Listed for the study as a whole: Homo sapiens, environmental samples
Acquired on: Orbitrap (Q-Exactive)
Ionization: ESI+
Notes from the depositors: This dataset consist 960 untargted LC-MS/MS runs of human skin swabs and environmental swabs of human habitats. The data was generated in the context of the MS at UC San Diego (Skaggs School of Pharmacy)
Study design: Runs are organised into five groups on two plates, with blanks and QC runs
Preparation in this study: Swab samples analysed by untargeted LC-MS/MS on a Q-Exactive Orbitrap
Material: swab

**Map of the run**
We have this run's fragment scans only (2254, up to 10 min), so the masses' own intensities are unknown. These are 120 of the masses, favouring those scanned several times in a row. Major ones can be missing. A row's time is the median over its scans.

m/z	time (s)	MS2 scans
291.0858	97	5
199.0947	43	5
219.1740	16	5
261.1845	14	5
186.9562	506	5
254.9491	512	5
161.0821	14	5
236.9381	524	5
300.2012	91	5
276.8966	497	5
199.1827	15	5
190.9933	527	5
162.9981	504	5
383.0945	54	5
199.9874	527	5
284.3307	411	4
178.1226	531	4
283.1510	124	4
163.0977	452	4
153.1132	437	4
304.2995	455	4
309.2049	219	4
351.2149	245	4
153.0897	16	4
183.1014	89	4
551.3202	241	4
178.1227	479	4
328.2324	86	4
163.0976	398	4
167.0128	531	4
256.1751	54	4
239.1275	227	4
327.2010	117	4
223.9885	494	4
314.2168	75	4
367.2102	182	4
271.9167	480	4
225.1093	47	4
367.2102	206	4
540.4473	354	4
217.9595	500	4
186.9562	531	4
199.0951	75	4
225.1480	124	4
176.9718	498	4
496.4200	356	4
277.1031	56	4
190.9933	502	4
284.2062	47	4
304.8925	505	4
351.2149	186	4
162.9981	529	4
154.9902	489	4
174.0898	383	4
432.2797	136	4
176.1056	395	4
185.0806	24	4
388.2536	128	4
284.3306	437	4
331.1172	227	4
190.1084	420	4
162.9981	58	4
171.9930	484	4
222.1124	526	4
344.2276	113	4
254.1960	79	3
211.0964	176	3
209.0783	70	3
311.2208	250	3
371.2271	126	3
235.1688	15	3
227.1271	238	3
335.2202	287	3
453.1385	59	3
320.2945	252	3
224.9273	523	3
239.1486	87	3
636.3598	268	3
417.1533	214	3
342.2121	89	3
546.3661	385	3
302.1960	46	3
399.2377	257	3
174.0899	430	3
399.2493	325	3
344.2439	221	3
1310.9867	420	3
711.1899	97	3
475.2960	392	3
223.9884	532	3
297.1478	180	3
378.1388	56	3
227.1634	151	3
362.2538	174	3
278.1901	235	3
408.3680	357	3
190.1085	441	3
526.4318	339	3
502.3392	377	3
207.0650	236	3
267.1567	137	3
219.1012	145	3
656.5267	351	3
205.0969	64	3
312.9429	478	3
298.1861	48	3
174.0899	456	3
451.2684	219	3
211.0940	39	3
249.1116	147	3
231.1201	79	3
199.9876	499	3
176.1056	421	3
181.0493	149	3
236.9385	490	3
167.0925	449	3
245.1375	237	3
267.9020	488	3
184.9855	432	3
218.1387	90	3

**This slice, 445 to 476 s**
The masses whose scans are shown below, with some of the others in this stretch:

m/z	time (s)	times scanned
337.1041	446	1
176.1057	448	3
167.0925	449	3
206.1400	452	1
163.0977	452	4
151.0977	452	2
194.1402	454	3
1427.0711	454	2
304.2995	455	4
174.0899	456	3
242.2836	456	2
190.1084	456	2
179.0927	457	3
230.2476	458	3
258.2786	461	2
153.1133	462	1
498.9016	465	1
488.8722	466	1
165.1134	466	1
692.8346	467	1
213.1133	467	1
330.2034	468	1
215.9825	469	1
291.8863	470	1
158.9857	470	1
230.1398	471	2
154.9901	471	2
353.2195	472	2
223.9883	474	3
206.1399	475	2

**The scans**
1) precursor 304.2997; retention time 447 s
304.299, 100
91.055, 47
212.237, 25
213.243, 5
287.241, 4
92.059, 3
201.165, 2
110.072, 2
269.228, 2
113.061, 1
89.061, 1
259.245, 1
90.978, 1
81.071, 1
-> Likely Benzododecinium, CCCCCCCCCCCC[N+](C)(C)Cc1ccccc1 or a close isomer (C21H38N, [M]+). Confidence 0.90. Likely class: Benzene and substituted derivatives. This scan alone may not settle the call.
Fragment ions:
  304.299 C21H38N+ (precursor)
  212.237 C14H30N+ (C7H8 lost)
  91.055 C7H7+

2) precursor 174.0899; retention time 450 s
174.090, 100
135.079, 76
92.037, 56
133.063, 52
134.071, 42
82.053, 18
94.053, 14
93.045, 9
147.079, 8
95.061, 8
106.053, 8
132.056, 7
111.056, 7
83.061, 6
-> Precursor loses HCN to 147.079. By mass alone: 134.071 C7H8N3+, 132.056 C7H6N3+, 95.061 C5H7N2+.

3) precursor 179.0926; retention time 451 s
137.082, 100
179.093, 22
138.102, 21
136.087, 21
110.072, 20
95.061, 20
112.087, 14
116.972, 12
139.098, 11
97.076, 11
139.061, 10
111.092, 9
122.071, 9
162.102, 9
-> Ion C8H11N4O+, likely [M+H]+ of C8H10N4O; structure open. Confidence 0.83.
Fragment ions:
  179.093 C8H11N4O+ (precursor)
  139.061 C5H7N4O+ (C3H4 lost)
  137.082 C6H9N4+ (C2H2O lost)
  136.087 C7H10N3+ (HNCO lost)
  122.071 C6H8N3+ (C2H3NO lost)
  112.087 C5H10N3+ (C3HNO lost)
  111.092 C6H11N2+ (C2N2O lost)
  110.072 C5H8N3+ (C3H3NO lost)
  97.076 C5H9N2+ (C3H2N2O lost)
  95.061 C5H7N2+ (C3H4N2O lost)

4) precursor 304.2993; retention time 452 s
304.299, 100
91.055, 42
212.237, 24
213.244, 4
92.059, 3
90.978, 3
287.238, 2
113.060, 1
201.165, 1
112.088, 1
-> Ion C21H38N+, likely [M]+ of C21H38N; structure open. Confidence 0.84. Likely class: Benzene and substituted derivatives. This scan alone may not settle the call.
Fragment ions:
  304.299 C21H38N+ (precursor)
  212.237 C14H30N+ (C7H8 lost)
  91.055 C7H7+

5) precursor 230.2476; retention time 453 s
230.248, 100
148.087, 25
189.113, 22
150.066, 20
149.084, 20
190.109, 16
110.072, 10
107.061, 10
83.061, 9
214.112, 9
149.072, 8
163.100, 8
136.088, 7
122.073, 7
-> Best ion formula, uncertain: C14H32NO+. This scan alone may not settle the call.

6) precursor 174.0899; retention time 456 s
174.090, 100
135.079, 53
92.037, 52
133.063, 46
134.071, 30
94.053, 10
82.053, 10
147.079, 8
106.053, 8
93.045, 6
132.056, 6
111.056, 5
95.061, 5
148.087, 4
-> Precursor loses HCN to 147.079. By mass alone: 134.071 C7H8N3+, 132.056 C7H6N3+, 95.061 C5H7N2+.

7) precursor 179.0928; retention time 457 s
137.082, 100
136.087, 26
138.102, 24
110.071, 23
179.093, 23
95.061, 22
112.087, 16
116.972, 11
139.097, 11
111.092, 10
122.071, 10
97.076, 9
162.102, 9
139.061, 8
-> Best ion formula, uncertain: C8H11N4O+. Confidence 0.88.
Fragment ions:
  179.093 C8H11N4O+ (precursor)
  139.061 C5H7N4O+ (C3H4 lost)
  137.082 C6H9N4+ (C2H2O lost)
  136.087 C7H10N3+ (HNCO lost)
  122.071 C6H8N3+ (C2H3NO lost)
  112.087 C5H10N3+ (C3HNO lost)
  111.092 C6H11N2+ (C2N2O lost)
  110.071 C5H8N3+ (C3H3NO lost)
  97.076 C5H9N2+ (C3H2N2O lost)
  95.061 C5H7N2+ (C3H4N2O lost)

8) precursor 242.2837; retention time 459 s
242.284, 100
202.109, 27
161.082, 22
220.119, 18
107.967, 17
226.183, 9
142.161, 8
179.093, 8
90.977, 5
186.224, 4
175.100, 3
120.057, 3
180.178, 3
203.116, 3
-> Best ion formula, uncertain: C16H36N+.

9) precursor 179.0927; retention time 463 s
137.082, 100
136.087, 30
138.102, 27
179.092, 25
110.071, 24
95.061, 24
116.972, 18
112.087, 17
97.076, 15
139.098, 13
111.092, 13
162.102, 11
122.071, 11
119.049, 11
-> Best ion formula, uncertain: C8H11N4O+. Confidence 0.88.
Fragment ions:
  179.092 C8H11N4O+ (precursor)
  137.082 C6H9N4+ (C2H2O lost)
  136.087 C7H10N3+ (HNCO lost)
  122.071 C6H8N3+ (C2H3NO lost)
  112.087 C5H10N3+ (C3HNO lost)
  111.092 C6H11N2+ (C2N2O lost)
  110.071 C5H8N3+ (C3H3NO lost)
  97.076 C5H9N2+ (C3H2N2O lost)
  95.061 C5H7N2+ (C3H4N2O lost)

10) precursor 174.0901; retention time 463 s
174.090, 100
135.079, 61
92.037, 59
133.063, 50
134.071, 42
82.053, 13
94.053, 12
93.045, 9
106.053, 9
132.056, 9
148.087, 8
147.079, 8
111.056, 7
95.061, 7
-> Precursor loses HCN to 147.079. By mass alone: 134.071 C7H8N3+, 132.056 C7H6N3+.

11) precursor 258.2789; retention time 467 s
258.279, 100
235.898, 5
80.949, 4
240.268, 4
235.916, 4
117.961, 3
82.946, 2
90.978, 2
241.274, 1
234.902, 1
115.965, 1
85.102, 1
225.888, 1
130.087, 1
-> Reads as inorganic or metal-containing ion. Confidence 0.80.

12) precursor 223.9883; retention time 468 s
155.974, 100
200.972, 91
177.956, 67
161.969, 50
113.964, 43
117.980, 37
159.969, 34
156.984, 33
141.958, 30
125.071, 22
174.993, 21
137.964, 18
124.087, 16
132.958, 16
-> Reads as inorganic or metal-containing ion. Confidence 0.80.

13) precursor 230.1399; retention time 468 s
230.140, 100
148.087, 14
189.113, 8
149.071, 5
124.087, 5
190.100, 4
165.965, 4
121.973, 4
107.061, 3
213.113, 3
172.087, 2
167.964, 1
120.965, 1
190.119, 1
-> Best ion formula, uncertain: C12H16N5+. Confidence 0.81.
Fragment ions:
  230.140 C12H16N5+ (precursor)
  213.113 C12H13N4+ (NH3 lost)
  189.113 C10H13N4+ (C2H3N lost)
  172.087 C10H10N3+ (C2H6N2 lost)
  148.087 C8H10N3+ (C4H6N2 lost)
  124.087 C6H10N3+
  107.061 C6H7N2+

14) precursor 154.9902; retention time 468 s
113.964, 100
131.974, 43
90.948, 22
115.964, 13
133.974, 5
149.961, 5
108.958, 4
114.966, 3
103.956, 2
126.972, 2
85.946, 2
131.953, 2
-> Reads as inorganic or metal-containing ion. Confidence 0.80.

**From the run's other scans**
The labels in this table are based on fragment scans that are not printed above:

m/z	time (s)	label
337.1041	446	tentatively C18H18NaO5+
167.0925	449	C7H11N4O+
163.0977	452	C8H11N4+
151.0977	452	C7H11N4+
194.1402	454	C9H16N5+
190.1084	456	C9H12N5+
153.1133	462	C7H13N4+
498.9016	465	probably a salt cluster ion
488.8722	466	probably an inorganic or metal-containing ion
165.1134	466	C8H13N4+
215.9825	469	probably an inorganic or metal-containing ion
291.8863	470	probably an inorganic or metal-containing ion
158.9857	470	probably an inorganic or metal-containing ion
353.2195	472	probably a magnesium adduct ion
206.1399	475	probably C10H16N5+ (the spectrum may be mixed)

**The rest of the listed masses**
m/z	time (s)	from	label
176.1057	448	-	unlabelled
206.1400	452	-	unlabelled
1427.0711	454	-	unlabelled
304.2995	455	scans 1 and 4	likely Benzododecinium or an isomer, C21H38N [M]+, usually a lab contaminant
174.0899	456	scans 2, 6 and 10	unlabelled
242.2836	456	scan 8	tentatively C16H36N+
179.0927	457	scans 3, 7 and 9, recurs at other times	probably C8H10N4O [M+H]+ (perhaps background, or a peak's tail)
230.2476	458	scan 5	tentatively C14H32NO+
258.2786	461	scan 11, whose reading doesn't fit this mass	unlabelled
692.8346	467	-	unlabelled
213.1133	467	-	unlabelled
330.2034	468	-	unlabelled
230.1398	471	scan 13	tentatively C12H16N5+
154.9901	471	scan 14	probably an inorganic or metal-containing ion
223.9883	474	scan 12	probably an inorganic or metal-containing ion